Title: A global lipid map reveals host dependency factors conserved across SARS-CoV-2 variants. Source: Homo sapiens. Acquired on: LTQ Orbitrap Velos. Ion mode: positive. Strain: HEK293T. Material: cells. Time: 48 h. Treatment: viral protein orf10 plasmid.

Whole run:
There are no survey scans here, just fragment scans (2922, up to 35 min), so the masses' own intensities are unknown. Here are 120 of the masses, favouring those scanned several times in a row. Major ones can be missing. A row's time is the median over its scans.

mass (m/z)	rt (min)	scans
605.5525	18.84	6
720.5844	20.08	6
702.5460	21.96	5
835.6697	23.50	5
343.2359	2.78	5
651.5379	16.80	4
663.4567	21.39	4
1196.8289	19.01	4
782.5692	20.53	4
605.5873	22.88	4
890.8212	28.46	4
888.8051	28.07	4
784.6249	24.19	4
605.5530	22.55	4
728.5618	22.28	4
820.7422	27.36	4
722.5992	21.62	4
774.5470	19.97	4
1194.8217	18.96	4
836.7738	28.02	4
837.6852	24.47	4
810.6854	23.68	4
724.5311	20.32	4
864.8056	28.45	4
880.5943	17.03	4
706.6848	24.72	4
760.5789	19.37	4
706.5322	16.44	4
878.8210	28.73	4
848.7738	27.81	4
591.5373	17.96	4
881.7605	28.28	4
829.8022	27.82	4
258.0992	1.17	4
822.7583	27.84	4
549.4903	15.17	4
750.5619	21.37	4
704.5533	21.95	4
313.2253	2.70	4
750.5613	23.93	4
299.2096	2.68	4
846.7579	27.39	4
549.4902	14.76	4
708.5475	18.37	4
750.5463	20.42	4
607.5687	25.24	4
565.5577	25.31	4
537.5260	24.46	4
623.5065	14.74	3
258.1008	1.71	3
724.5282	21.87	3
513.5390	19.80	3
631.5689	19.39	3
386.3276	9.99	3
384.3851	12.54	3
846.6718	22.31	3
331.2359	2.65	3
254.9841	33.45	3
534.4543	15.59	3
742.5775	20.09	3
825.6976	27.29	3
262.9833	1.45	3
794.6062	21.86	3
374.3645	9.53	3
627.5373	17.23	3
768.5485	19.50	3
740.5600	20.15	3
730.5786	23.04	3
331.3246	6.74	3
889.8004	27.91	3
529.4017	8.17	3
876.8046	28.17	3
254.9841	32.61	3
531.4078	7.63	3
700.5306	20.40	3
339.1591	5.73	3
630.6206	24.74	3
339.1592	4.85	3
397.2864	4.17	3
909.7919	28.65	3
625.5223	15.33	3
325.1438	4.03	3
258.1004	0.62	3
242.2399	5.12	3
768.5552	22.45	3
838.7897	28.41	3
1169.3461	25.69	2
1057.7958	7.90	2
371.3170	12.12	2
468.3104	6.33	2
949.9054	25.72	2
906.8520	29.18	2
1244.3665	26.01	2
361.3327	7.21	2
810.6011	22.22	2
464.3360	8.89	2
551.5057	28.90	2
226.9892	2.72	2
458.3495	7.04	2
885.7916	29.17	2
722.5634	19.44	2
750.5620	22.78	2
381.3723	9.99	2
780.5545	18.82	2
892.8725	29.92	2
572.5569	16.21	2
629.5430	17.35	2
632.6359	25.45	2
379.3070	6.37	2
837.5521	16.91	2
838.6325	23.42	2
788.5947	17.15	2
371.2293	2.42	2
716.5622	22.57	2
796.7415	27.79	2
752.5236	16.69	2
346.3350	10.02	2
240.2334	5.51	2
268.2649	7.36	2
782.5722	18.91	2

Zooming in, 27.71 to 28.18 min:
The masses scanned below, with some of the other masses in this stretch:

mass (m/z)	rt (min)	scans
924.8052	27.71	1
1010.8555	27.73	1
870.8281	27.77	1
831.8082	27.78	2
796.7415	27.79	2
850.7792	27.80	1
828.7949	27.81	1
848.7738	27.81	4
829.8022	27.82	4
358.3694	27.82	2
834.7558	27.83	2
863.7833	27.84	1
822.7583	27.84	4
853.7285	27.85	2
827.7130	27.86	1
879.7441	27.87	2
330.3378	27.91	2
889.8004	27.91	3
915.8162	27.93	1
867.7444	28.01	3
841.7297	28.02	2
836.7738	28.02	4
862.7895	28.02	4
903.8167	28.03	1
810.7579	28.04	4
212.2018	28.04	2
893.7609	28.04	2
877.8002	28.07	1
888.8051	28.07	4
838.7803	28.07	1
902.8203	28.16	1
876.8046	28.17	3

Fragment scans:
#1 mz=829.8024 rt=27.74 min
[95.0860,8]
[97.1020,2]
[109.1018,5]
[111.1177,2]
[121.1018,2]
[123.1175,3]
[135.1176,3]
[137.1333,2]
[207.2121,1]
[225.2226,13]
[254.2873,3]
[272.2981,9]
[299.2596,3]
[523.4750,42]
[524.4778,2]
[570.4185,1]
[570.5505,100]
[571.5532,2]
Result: Fragments with one fitting formula: 109.1018 C8H13+, 95.0860 C7H11+.

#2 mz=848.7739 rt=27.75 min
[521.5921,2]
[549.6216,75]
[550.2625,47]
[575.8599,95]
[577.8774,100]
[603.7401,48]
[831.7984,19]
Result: Tentative composition C53H102NO6+. Much of the strong signal is not assigned to this ion.

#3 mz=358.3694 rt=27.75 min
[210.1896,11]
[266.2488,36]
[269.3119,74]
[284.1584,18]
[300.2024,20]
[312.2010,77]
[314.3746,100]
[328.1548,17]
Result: Tentative composition C22H48NO2+. Much of the strong signal is not assigned to this ion.

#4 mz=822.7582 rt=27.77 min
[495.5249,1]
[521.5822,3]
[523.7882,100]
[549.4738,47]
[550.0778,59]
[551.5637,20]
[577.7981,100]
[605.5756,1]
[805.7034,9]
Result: Composition C51H100NO6+; not identified further. This scan alone may not settle the call. Much of the strong signal is not assigned to this ion.

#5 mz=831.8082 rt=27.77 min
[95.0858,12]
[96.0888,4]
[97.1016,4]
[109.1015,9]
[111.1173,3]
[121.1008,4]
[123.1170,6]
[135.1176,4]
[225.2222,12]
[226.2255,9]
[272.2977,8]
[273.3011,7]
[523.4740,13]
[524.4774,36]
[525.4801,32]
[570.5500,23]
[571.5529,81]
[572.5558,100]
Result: Fragments with one fitting formula: 123.1170 C9H15+, 109.1015 C8H13+, 95.0858 C7H11+.

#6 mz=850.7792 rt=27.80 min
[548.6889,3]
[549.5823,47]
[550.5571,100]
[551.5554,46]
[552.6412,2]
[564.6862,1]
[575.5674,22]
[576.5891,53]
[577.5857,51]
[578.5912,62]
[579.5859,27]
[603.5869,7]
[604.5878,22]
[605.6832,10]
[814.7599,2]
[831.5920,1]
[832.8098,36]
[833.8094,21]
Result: Tentative composition C53H102NO6+. The selected precursor is its M+2 isotope peak.

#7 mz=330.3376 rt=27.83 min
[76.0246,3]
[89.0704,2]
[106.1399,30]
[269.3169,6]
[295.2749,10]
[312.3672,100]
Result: Tentative composition C20H44NO2+. Much of the strong signal is not assigned to this ion.

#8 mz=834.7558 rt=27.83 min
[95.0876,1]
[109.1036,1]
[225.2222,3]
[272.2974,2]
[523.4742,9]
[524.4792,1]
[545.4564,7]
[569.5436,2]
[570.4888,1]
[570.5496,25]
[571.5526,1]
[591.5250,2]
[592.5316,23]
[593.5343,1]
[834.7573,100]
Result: Tentative composition C52H100NO6+. This scan alone may not settle the call.
Annotated peaks: 834.7573: precursor; 592.5316: C37H70NO4+; 570.5496: C35H72NO4+; 523.4742: C33H63O4+; 225.2222: C15H29O+

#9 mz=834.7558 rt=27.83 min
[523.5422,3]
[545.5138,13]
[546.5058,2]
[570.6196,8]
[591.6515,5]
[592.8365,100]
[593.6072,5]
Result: Tentative composition C52H100NO6+. This scan alone may not settle the call. Much of the strong signal is not assigned to this ion.

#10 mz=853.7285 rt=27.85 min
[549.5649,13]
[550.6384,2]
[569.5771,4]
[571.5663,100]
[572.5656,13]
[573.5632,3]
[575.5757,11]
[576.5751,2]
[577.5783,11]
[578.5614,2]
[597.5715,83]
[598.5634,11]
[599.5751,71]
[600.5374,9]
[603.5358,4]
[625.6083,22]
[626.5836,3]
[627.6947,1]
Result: Composition C53H98NaO6+; not identified further. This scan alone may not settle the call.

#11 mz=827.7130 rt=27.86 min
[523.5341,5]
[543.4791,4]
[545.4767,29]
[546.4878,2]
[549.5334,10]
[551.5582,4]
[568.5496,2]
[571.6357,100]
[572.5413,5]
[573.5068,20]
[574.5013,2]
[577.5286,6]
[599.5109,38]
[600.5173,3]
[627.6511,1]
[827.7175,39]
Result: Tentative composition C51H96NaO6+. This scan alone may not settle the call.

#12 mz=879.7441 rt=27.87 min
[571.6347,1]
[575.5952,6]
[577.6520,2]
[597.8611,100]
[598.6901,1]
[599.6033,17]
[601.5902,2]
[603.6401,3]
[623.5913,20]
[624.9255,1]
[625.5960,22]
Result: Composition C55H100NaO6+; not identified further. This scan alone may not settle the call. Much of the strong signal is not assigned to this ion.

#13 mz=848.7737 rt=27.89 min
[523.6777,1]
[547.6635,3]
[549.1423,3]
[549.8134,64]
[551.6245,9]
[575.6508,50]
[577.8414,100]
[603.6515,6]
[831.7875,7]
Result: Tentative composition C53H102NO6+. Much of the strong signal is not assigned to this ion.

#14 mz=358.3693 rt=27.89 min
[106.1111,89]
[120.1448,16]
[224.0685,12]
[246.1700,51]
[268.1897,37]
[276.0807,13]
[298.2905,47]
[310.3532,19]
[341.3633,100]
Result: Tentative composition C22H48NO2+. Much of the strong signal is not assigned to this ion.

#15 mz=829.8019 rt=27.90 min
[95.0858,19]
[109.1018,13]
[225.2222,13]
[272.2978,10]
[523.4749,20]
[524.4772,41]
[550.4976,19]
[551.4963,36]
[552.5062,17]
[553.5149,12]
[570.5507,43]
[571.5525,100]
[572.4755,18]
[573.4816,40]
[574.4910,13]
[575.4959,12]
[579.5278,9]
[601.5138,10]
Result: Fragments with one fitting formula: 109.1018 C8H13+, 95.0858 C7H11+.

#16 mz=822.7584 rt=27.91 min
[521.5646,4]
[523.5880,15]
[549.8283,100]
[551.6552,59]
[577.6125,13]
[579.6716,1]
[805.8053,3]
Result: Tentative composition C51H100NO6+. Much of the strong signal is not assigned to this ion.

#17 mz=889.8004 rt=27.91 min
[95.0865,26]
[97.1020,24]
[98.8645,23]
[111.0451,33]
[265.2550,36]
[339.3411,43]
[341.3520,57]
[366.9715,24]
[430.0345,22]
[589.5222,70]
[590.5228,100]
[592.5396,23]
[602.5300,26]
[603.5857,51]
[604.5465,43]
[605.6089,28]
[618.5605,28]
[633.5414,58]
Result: Tentative composition C55H105N2O6+. This ion alone may not settle the call.

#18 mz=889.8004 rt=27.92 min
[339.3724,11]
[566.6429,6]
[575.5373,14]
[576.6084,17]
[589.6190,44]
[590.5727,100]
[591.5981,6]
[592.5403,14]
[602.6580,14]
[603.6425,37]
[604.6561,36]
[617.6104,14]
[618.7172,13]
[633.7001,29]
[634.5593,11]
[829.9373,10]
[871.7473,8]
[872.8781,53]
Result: Tentative composition C55H105N2O6+. This ion alone may not settle the call.

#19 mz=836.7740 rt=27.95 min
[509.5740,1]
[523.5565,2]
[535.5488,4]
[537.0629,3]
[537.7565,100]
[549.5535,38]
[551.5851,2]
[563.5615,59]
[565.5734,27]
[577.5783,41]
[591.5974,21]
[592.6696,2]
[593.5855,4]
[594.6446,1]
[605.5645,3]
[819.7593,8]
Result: Tentative composition C52H102NO6+. This scan alone may not settle the call.

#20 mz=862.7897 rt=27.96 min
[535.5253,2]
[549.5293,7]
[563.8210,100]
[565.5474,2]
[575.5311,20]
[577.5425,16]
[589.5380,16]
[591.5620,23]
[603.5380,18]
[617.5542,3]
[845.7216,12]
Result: Tentative composition C54H104NO6+. This scan alone may not settle the call. Much of the strong signal is not assigned to this ion.

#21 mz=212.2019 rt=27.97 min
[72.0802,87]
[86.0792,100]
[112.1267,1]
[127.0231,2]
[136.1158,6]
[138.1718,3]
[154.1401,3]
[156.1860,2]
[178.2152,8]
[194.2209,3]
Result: Tentative composition C13H26NO+. This scan alone may not settle the call. Much of the strong signal is not assigned to this ion.

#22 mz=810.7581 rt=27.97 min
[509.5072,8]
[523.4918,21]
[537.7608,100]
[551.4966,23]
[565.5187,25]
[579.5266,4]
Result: Tentative composition C50H100NO6+. This scan alone may not settle the call. Much of the strong signal is not assigned to this ion.

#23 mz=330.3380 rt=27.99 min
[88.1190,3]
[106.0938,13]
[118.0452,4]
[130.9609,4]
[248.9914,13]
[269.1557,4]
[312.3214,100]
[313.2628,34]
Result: Tentative composition C20H44NO2+. Much of the strong signal is not assigned to this ion.

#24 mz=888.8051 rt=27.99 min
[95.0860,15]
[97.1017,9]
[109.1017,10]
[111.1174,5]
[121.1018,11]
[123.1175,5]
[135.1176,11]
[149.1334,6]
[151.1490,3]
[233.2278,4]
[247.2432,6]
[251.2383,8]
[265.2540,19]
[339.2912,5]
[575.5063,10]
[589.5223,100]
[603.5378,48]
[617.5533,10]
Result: Level 3: TG 53:3 | C56H102O6 | [M+NH4]+.
Annotated peaks: 617.5533: C40H73O4+; 603.5378: C39H71O4+; 589.5223: C38H69O4+; 575.5063: C37H67O4+; 339.2912: C21H39O3+; 265.2540: C18H33O+; 251.2383: C17H31O+; 247.2432: C18H31+; 149.1334: C11H17+; 135.1176: C10H15+; 123.1175: C9H15+; 121.1018: C9H13+; 111.1174: C8H15+; 109.1017: C8H13+; 97.1017: C7H13+; 95.0860: C7H11+

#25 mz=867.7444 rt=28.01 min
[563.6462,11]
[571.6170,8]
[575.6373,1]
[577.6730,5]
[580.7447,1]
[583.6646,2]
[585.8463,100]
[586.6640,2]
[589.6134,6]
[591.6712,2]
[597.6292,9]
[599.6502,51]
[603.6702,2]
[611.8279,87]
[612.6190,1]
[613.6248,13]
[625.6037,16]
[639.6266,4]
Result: Composition C54H100NaO6+; not identified further. This scan alone may not settle the call. Much of the strong signal is not assigned to this ion.

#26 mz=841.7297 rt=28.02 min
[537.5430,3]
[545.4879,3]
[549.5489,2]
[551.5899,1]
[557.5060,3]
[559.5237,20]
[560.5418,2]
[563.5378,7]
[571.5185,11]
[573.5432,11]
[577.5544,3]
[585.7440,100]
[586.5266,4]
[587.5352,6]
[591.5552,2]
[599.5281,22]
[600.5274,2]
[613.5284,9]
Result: Composition C52H98NaO6+; not identified further. This scan alone may not settle the call. Much of the strong signal is not assigned to this ion.

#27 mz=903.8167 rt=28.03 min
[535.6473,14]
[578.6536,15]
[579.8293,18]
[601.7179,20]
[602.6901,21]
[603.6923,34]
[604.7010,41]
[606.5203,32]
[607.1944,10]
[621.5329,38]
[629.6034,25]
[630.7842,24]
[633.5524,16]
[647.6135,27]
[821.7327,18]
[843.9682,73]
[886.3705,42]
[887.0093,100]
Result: Tentative composition C56H107N2O6+. This ion alone may not settle the call.

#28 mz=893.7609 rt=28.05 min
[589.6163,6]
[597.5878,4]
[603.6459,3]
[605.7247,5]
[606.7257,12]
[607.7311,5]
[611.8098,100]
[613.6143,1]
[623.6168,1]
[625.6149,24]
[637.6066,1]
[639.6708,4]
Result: Comes out with scan 24, and together they fit one molecule, C56H102O6, as [M+NH4]+ there and [M+Na]+ here. So this ion is probably C56H102NaO6+.

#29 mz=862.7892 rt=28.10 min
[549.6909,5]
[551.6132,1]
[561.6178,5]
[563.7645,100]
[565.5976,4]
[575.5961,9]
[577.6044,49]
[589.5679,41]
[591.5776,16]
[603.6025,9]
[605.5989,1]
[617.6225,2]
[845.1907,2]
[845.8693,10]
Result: Composition C54H104NO6+; not identified further. This scan alone may not settle the call.

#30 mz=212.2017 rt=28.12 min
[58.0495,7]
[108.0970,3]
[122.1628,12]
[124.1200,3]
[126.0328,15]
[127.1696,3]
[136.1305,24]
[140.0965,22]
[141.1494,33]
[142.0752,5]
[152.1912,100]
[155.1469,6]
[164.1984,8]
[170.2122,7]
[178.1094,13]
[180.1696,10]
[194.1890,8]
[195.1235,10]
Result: Tentative composition C13H26NO+. Much of the strong signal is not assigned to this ion.

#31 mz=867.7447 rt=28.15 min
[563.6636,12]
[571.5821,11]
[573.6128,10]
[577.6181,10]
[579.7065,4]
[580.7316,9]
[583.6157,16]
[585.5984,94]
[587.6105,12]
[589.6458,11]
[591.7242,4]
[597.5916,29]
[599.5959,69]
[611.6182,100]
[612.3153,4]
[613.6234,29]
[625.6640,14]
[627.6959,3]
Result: Composition C54H100NaO6+; not identified further. This scan alone may not settle the call.

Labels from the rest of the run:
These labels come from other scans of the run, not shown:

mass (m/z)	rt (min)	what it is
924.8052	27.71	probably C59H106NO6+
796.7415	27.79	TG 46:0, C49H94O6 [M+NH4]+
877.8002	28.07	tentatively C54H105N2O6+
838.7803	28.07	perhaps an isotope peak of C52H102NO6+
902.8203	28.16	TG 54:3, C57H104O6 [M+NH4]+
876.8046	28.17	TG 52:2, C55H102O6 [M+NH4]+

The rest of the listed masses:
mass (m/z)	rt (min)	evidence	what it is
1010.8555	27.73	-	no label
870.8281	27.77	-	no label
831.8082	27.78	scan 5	no label
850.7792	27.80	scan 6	perhaps an isotope peak of C53H102NO6+
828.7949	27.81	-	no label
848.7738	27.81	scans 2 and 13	tentatively C53H102NO6+ (the spectrum may be mixed)
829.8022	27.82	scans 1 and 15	no label
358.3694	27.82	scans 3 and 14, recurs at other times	tentatively C22H48NO2+ (the spectrum may be mixed) (perhaps background, or a peak's tail)
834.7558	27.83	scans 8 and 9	tentatively C52H100NO6+
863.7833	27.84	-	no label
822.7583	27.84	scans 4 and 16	probably C51H100NO6+ (the spectrum may be mixed)
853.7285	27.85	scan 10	probably C53H98NaO6+
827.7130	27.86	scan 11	tentatively C51H96NaO6+
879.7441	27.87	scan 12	probably C55H100NaO6+ (the spectrum may be mixed)
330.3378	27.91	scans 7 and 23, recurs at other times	tentatively C20H44NO2+ (the spectrum may be mixed) (perhaps background, or a peak's tail)
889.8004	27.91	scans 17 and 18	tentatively C55H105N2O6+
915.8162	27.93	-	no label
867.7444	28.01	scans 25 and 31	probably C54H100NaO6+ (the spectrum may be mixed)
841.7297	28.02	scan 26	probably C52H98NaO6+ (the spectrum may be mixed)
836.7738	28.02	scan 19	tentatively C52H102NO6+
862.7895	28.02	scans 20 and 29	tentatively C54H104NO6+ (the spectrum may be mixed)
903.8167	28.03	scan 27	tentatively C56H107N2O6+
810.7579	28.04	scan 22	tentatively C50H100NO6+ (the spectrum may be mixed)
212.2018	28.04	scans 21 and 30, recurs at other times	tentatively C13H26NO+ (the spectrum may be mixed) (perhaps background, or a peak's tail)
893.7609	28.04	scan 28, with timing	probably [M+Na]+ of the molecule that gives 888.8051 (TG 53:3)
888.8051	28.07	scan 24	TG 53:3, C56H102O6 [M+NH4]+

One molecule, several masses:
- At 28.07 min, 2 masses probably come from one molecule, TG 53:3 (C56H102O6): 888.8051 [M+NH4]+ and 893.7609 [M+Na]+.